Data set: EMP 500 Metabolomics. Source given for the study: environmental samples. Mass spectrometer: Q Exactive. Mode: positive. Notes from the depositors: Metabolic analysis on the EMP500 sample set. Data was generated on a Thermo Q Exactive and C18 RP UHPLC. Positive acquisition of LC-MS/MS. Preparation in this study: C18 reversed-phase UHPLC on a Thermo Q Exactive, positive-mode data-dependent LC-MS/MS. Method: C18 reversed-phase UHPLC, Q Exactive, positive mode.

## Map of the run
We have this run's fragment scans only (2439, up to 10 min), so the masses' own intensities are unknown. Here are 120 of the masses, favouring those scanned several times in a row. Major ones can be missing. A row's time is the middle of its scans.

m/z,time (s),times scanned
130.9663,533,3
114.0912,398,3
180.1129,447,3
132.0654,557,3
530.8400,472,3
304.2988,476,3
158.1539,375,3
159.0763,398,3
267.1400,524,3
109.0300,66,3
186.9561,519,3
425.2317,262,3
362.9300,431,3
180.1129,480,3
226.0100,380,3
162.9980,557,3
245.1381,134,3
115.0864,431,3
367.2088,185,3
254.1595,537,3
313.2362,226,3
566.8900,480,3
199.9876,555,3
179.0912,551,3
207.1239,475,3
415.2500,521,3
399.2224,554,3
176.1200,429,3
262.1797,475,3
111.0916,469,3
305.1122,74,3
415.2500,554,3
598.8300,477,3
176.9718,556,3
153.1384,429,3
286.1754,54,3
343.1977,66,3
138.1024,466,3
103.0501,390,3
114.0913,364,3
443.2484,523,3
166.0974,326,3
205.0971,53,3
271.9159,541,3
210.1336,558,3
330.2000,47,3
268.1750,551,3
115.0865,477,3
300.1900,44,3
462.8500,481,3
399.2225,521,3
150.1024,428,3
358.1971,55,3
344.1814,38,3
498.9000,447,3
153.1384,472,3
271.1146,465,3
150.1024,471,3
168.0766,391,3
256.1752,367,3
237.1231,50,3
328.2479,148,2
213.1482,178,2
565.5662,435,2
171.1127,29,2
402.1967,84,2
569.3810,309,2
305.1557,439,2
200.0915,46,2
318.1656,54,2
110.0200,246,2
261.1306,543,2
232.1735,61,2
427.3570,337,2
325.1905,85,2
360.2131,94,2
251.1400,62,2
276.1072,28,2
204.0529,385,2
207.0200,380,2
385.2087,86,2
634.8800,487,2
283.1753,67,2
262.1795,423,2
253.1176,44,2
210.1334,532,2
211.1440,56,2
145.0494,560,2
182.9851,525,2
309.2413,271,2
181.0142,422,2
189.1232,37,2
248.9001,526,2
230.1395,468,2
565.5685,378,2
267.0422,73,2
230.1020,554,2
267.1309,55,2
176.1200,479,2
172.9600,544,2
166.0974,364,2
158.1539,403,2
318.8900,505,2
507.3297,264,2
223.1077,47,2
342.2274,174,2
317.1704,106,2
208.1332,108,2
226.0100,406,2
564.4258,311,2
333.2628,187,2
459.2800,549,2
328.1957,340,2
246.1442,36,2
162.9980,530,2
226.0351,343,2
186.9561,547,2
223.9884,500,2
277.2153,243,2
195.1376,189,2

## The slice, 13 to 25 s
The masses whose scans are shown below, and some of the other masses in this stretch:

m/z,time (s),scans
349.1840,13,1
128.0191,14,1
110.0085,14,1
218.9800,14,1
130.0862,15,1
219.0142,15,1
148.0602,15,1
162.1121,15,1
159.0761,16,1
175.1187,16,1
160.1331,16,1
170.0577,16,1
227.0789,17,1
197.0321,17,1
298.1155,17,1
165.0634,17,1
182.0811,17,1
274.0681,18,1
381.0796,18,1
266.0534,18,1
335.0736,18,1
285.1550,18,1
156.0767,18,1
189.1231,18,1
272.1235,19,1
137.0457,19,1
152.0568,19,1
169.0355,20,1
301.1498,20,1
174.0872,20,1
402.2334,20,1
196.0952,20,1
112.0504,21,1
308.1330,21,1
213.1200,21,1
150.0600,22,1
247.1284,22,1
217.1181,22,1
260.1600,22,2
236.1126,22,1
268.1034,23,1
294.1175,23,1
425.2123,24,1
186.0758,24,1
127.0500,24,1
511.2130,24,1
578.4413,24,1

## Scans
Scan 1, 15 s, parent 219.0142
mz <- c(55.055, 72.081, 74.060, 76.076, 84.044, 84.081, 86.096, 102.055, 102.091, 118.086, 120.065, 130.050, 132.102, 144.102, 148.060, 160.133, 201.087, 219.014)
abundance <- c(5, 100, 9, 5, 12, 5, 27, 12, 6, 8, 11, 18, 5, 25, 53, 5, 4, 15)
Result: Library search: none. Formula: undetermined.

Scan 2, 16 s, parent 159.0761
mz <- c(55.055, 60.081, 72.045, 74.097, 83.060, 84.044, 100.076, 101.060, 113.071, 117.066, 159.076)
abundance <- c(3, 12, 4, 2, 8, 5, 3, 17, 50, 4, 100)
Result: Ion formula C6H11N2O3+; adduct and structure open. Confidence 0.99. Likely class: Carboxylic acids and derivatives.
Peaks: 159.076: precursor | 117.066: C4H9N2O2+ | 113.071: C5H9N2O+ | 101.060: C5H9O2+ | 100.076: C5H10NO+ | 84.044: C4H6NO+ | 83.060: C4H7N2+ | 72.045: C3H6NO+ | 60.081: C3H10N+ | 55.055: C4H7+

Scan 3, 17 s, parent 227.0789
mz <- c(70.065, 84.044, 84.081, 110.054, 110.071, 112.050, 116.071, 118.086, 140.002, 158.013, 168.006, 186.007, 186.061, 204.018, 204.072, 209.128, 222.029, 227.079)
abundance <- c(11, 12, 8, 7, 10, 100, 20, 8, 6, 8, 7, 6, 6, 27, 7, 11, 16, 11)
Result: Best ion formula, uncertain: C8H16KN2O3+. Another ion of the same compound would help confirm this.

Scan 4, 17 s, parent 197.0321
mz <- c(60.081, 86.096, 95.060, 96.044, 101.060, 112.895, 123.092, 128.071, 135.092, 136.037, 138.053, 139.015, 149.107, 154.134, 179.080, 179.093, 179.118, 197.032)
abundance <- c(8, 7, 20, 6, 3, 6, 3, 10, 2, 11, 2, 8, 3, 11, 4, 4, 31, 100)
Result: Ion formula C6H10KN2O3+; adduct and structure open. Another ion of the same compound would help confirm this.

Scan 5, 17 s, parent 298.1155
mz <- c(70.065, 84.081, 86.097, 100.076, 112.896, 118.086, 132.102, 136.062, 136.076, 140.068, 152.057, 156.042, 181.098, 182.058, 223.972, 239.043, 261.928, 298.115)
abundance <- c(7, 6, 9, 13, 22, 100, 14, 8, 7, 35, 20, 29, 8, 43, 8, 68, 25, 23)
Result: Best ion formula, uncertain: C11H16N5O5+. This scan alone may not settle the call. Confidence 0.55.
Peaks: 298.115: precursor | 181.098: C9H13N2O2+ | 152.057: C5H6N5O+ | 136.076: C8H10NO+ | 136.062: C5H6N5+ | 118.086: C5H12NO2+ | 100.076: C5H10NO+ | 86.097: C5H12N+ | 84.081: C5H10N+ | 70.065: C4H8N+

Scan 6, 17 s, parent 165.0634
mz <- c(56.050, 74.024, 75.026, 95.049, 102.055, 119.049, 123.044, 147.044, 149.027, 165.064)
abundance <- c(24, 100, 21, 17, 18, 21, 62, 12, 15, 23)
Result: Best ion formula, uncertain: C6H10N2NaO2+. Another ion of the same compound would help confirm this. Confidence 0.60.
Peaks: 165.064: precursor | 102.055: C4H8NO2+ | 95.049: C6H7O+ | 74.024: C2H4NO2+ | 56.050: C3H6N+

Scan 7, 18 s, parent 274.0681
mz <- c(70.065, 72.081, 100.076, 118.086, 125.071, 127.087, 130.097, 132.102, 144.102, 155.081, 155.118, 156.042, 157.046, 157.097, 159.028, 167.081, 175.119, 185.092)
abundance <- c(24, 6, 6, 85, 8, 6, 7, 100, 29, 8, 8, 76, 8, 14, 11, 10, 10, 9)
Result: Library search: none. Ranked ion formulas (unconfirmed): C7H17NO8P+ 0.31. Fragments with one fitting formula: 118.086 C5H12NO2+, 72.081 C4H10N+, 70.065 C4H8N+. Commonly read as 70.065 (proline immonium), though other structures fit.

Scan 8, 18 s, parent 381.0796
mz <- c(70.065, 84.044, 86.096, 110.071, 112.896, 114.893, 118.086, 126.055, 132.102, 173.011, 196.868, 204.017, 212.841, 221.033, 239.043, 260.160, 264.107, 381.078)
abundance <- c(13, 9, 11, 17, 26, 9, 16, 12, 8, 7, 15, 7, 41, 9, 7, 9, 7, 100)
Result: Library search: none. Formula: undetermined. Fragments with one fitting formula: 118.086 C5H12NO2+, 86.096 C5H12N+, 84.044 C4H6NO+, 70.065 C4H8N+. Commonly read as 86.096 (leucine or isoleucine immonium), 84.044 (glutamate or glutamine fragment), 70.065 (proline immonium), though other structures fit.

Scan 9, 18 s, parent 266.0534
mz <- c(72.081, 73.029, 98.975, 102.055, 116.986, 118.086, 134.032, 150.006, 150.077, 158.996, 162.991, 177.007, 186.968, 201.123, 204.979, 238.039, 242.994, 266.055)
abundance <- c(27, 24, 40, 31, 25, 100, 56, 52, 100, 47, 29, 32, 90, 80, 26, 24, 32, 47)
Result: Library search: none. Formula: undetermined. Fragments with one fitting formula: 118.086 C5H12NO2+, 102.055 C4H8NO2+, 73.029 C3H5O2+, 72.081 C4H10N+.

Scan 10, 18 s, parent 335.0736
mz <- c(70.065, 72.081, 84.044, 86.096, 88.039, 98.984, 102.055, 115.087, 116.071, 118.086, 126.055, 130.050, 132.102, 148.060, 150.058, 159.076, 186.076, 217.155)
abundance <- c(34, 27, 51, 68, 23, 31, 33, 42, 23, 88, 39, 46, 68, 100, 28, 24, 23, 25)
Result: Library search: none. Formula: undetermined. Fragments with one fitting formula: 159.076 C6H11N2O3+, 130.050 C5H8NO3+, 118.086 C5H12NO2+, 116.071 C5H10NO2+, 115.087 C5H11N2O+, 102.055 C4H8NO2+, 88.039 C3H6NO2+, 86.096 C5H12N+, 84.044 C4H6NO+, 72.081 C4H10N+, 70.065 C4H8N+. Commonly read as 86.096 (leucine or isoleucine immonium), 84.044 (glutamate or glutamine fragment), 70.065 (proline immonium), though other structures fit.

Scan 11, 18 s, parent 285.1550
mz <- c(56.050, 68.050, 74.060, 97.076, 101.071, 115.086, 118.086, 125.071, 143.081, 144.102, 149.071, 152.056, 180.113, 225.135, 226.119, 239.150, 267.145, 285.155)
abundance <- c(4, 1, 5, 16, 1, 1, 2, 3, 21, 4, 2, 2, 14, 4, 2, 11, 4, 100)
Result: Ion formula C12H21N4O4+; adduct and structure open. Confidence 0.94. Likely class: Carboxylic acids and derivatives.
Peaks: 285.155: precursor | 267.145: C12H19N4O3+ | 239.150: C11H19N4O2+ | 226.119: C10H16N3O3+ | 225.135: C10H17N4O2+ | 180.113: C9H14N3O+ | 149.071: C8H9N2O+ | 144.102: C7H14NO2+ | 143.081: C6H11N2O2+ | 125.071: C6H9N2O+ | 118.086: C5H12NO2+ | 115.086: C5H11N2O+ | 101.071: C4H9N2O+ | 97.076: C5H9N2+ | 74.060: C3H8NO+ | 68.050: C4H6N+ | 56.050: C3H6N+

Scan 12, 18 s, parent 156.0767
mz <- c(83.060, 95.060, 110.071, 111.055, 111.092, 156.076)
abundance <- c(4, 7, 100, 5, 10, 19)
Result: [M+H]+ of C6H9N3O2, probably histidine, NC(Cc1c[nH]cn1)C(=O)O. Confidence 0.71. Likely class: Carboxylic acids and derivatives.
Possible structures for C6H9N3O2 [M+H]+ (probability): histidine, NC(Cc1c[nH]cn1)C(=O)O, p=0.71 | other, p=0.29
Peaks: 156.076: precursor | 111.055: C5H7N2O+ | 110.071: C5H8N3+ histidine immonium | 95.060: C5H7N2+ | 83.060: C4H7N2+ from *Cc1c[nH]cn1

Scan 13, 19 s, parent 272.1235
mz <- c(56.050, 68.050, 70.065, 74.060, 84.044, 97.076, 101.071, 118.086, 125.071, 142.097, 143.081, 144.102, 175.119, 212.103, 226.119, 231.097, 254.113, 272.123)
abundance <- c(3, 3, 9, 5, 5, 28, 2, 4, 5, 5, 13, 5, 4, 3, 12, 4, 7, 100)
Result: C11H18N3O5+; most likely C11H17N3O5 as [M+H]+. No structure assigned. Confidence 0.96. Likely class: Carboxylic acids and derivatives.
Possible structures for C11H17N3O5 [M+H]+ (probability): CC1=NC(C(=O)NC(CCC(=O)O)C(=O)O)CCN1 (in silico), p=0.12 | other, p=0.88
Peaks: 272.123: precursor | 254.113: C11H16N3O4+ | 231.097: C9H15N2O5+ | 226.119: C10H16N3O3+ | 212.103: C9H14N3O3+ | 144.102: C7H14NO2+ | 143.081: C6H11N2O2+ | 142.097: C6H12N3O+ | 125.071: C6H9N2O+ | 118.086: C5H12NO2+ | 101.071: C4H9N2O+ | 97.076: C5H9N2+ | 84.044: C4H6NO+ | 74.060: C3H8NO+ | 70.065: C4H8N+ | 68.050: C4H6N+ | 56.050: C3H6N+

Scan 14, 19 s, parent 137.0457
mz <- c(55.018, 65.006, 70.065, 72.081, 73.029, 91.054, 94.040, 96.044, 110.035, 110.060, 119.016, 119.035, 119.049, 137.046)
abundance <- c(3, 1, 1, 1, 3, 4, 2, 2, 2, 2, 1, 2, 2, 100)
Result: Ion formula C5H5N4O+; adduct and structure open. This scan alone may not settle the call.

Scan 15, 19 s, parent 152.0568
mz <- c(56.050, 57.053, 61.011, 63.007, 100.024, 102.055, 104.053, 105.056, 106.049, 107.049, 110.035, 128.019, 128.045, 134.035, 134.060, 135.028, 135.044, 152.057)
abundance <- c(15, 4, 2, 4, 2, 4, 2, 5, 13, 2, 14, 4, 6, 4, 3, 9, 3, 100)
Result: Ion formula C5H6N5O+; adduct and structure open.

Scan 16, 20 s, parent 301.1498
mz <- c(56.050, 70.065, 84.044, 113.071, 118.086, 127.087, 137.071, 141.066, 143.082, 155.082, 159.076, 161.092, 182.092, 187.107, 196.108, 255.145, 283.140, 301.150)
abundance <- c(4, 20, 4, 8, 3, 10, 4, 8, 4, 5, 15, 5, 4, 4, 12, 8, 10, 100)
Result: Best ion formula, uncertain: C12H21N4O5+. Confidence 0.78.
Peaks: 301.150: precursor | 283.140: C12H19N4O4+ | 255.145: C11H19N4O3+ | 196.108: C9H14N3O2+ | 187.107: C8H15N2O3+ | 182.092: C8H12N3O2+ | 161.092: C6H13N2O3+ | 159.076: C6H11N2O3+ | 155.082: C7H11N2O2+ | 143.082: C6H11N2O2+ | 141.066: C6H9N2O2+ | 137.071: C7H9N2O+ | 127.087: C6H11N2O+ | 118.086: C5H12NO2+ | 113.071: C5H9N2O+ | 84.044: C4H6NO+ | 70.065: C4H8N+ | 56.050: C3H6N+

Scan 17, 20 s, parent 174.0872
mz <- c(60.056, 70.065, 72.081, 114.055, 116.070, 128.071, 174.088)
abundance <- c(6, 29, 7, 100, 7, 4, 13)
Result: Tentatively 2-oxoarginine, N=C(N)NCCCC(=O)C(=O)O (C6H11N3O3, [M+H]+). Confidence 0.53.
Possible structures for C6H11N3O3 [M+H]+ (probability): 2-oxoarginine, N=C(N)NCCCC(=O)C(=O)O, p=0.53 | other, p=0.47
Peaks: 174.088: precursor | 116.070: C5H10NO2+ | 114.055: C5H8NO2+ | 72.081: C4H10N+ | 70.065: C4H8N+

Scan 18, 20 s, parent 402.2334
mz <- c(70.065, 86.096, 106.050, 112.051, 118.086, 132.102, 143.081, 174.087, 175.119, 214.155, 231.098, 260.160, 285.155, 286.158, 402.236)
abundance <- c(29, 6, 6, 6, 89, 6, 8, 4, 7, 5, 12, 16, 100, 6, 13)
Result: Best ion formula, uncertain: C17H32N5O6+. Confidence 0.59.
Peaks: 402.236: precursor | 285.155: C12H21N4O4+ | 260.160: C11H22N3O4+ | 231.098: C9H15N2O5+ | 214.155: C10H20N3O2+ | 175.119: C6H15N4O2+ | 174.087: C6H12N3O3+ | 143.081: C6H11N2O2+ | 132.102: C6H14NO2+ | 118.086: C5H12NO2+ | 112.051: C4H6N3O+ | 106.050: C3H8NO3+ | 86.096: C5H12N+ | 70.065: C4H8N+

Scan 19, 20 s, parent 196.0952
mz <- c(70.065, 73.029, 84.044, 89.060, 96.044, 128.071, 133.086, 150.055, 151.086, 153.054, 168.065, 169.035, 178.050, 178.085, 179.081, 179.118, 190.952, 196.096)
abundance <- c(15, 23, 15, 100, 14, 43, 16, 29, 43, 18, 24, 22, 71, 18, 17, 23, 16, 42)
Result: Best ion formula, uncertain: C10H14NO3+. This scan alone may not settle the call. Confidence 0.76.
Peaks: 196.096: precursor | 168.065: C8H10NO3+ | 153.054: C8H9O3+ | 150.055: C8H8NO2+ | 128.071: C6H10NO2+ | 96.044: C5H6NO+ | 89.060: C4H9O2+ | 84.044: C4H6NO+ | 73.029: C3H5O2+ | 70.065: C4H8N+

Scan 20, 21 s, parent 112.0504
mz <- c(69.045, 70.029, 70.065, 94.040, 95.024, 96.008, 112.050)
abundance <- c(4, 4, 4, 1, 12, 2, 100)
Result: C4H6N3O+; most likely C4H5N3O as [M+H]+. No structure assigned. Confidence 0.99. Likely class: Diazines.
Possible structures for C4H5N3O [M+H]+ (probability): Cytosine, N=c1ccnc(O)[nH]1, p=0.38 | Isocytosine, Nc1nc(=O)cc[nH]1, p=0.13 | 1,3-dihydro-1,3,5-triazepin-2-one, O=C1NC=CN=CN1, p=0.05 | other, p=0.44
Peaks: 112.050: precursor | 95.024: C4H3N2O+ | 94.040: C4H4N3+ | 70.029: C3H4NO+ | 69.045: C3H5N2+

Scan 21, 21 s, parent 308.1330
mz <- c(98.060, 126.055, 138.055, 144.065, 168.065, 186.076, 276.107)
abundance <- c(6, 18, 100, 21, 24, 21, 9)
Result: C12H22NO8+; most likely C12H21NO8 as [M+H]+. No structure assigned. Confidence 0.99. Likely class: Organooxygen compounds.
Possible structures for C12H21NO8 [M+H]+ (probability): COC1OC(CO)C(O)C(OC(C)C(=O)O)C1NC(C)=O, p=0.47 | other, p=0.53
Peaks: 276.107: C11H18NO7+ | 186.076: C8H12NO4+ | 168.065: C8H10NO3+ | 144.065: C6H10NO3+ | 138.055: C7H8NO2+ | 126.055: C6H8NO2+ | 98.060: C5H8NO+

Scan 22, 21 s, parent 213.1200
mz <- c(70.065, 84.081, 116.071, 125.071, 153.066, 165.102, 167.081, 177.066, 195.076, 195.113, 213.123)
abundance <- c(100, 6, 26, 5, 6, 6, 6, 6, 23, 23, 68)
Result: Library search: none. Formula: undetermined. Fragments with one fitting formula: 116.071 C5H10NO2+, 84.081 C5H10N+, 70.065 C4H8N+. Commonly read as 70.065 (proline immonium), though other structures fit.

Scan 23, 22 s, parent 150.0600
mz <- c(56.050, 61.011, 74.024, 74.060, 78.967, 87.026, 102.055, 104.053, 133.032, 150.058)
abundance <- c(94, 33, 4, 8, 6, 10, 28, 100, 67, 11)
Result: C5H12NO2S+; most likely C5H11NO2S as [M+H]+. No structure assigned. Confidence 0.86. Likely class: Carboxylic acids and derivatives.
Possible structures for C5H11NO2S [M+H]+ (probability): Methionine, CSCCC(N)C(=O)O, p=0.15 | other, p=0.85
Peaks: 150.058: precursor | 133.032: C5H9O2S+ | 104.053: C4H10NS+ | 102.055: C4H8NO2+ | 87.026: C4H7S+ | 74.060: C3H8NO+ | 74.024: C2H4NO2+ | 61.011: C2H5S+ | 56.050: C3H6N+

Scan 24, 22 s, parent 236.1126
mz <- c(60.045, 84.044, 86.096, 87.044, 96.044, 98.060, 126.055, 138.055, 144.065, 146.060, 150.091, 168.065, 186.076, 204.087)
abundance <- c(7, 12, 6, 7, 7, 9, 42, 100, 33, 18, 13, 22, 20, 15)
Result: Likely Methyl 2-acetamido-2-deoxy-glucopyranoside, COC1OC(CO)C(O)C(O)C1NC(C)=O or a close isomer (C9H17NO6, [M+H]+). Confidence 0.81. Likely class: Organooxygen compounds.
Possible structures for C9H17NO6 [M+H]+ (probability): Methyl 2-acetamido-2-deoxy-glucopyranoside, COC1OC(CO)C(O)C(O)C1NC(C)=O, p=0.29 | COC1OC(CO)C(O)C(NC(C)=O)C1O, p=0.04 | COC1OC(C(O)CO)C(O)C1NC(C)=O, p=0.03 | other, p=0.64
Peaks: 204.087: C8H14NO5+ | 186.076: C8H12NO4+ | 168.065: C8H10NO3+ | 146.060: C9H8NO+ | 144.065: C6H10NO3+ | 138.055: C7H8NO2+ | 126.055: C6H8NO2+ | 98.060: C5H8NO+ | 96.044: C5H6NO+ | 87.044: C4H7O2+ | 86.096: C5H12N+ | 84.044: C4H6NO+ | 60.045: C2H6NO+

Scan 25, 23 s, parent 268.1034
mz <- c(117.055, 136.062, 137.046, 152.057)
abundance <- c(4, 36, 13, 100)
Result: C10H14N5O4+; most likely C10H13N5O4 as [M+H]+. No structure assigned. Confidence 0.98. Likely class: Purine nucleosides.
Possible structures for C10H13N5O4 [M+H]+ (probability): 2'-Deoxyguanosine, N=c1nc(O)c2ncn(C3CC(O)C(CO)O3)c2[nH]1, p=0.14 | other, p=0.86
Peaks: 152.057: C5H6N5O+ | 137.046: C5H5N4O+ | 136.062: C5H6N5+ | 117.055: C5H9O3+

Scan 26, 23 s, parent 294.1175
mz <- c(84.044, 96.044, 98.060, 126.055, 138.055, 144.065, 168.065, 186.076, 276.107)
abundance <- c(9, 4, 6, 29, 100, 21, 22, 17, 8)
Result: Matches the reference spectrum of N-Acetylmuramic Acid. Formula C11H19NO8, ion [M+H]+, structure O=C(C)NC1C(O)OC(CO)C(O)C1OC(C)C(=O)O. Class: Organooxygen compounds.
Peaks: 276.107: C11H18NO7+ | 186.076: C8H12NO4+ | 168.065: C8H10NO3+ | 144.065: C6H10NO3+ | 138.055: C7H8NO2+ | 126.055: C6H8NO2+ | 98.060: C5H8NO+ | 96.044: C5H6NO+ | 84.044: C4H6NO+

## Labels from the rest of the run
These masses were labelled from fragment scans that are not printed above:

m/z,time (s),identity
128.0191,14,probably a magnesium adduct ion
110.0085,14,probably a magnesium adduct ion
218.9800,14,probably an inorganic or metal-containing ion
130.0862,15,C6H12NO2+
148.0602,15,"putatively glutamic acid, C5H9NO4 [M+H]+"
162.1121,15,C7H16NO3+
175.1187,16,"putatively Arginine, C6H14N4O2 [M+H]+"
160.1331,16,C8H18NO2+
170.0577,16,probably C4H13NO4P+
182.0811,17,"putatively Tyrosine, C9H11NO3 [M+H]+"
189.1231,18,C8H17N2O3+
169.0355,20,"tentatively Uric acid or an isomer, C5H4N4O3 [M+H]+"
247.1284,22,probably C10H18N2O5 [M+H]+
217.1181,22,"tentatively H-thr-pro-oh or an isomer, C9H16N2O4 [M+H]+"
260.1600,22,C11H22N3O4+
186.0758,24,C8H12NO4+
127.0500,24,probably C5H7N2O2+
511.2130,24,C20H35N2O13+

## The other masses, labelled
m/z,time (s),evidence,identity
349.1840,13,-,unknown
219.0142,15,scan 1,unknown
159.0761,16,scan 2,C6H11N2O3+
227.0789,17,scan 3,tentatively C8H16KN2O3+
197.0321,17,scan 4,probably C6H10KN2O3+
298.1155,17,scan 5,tentatively C11H16N5O5+
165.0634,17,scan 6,tentatively C6H10N2NaO2+
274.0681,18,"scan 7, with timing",probably [M+K]+ of the molecule that gives 236.1126 (likely Methyl 2-acetamido-2-deoxy-glucopyranoside or an isomer)
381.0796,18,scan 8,unknown
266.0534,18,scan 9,unknown
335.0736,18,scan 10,unknown
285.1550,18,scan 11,C12H21N4O4+
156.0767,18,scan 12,"likely histidine, C6H9N3O2 [M+H]+"
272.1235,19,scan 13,probably C11H17N3O5 [M+H]+
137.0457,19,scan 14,probably C5H5N4O+
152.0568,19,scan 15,probably C5H6N5O+
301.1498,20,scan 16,tentatively C12H21N4O5+
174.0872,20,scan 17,"tentatively 2-oxoarginine, C6H11N3O3 [M+H]+"
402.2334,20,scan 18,tentatively C17H32N5O6+
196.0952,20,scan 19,tentatively C10H14NO3+
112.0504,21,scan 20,probably C4H5N3O [M+H]+
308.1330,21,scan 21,probably C12H21NO8 [M+H]+
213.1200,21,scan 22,unknown
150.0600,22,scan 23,probably C5H11NO2S [M+H]+
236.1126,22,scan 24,"likely Methyl 2-acetamido-2-deoxy-glucopyranoside or an isomer, C9H17NO6 [M+H]+"
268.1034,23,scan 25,probably C10H13N5O4 [M+H]+
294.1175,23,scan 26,"putatively N-Acetylmuramic Acid, C11H19NO8 [M+H]+"
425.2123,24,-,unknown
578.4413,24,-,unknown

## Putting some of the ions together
- At 22 s, 2 masses probably come from one molecule, likely Methyl 2-acetamido-2-deoxy-glucopyranoside or an isomer (C9H17NO6): 236.1126 [M+H]+ and 274.0681 [M+K]+.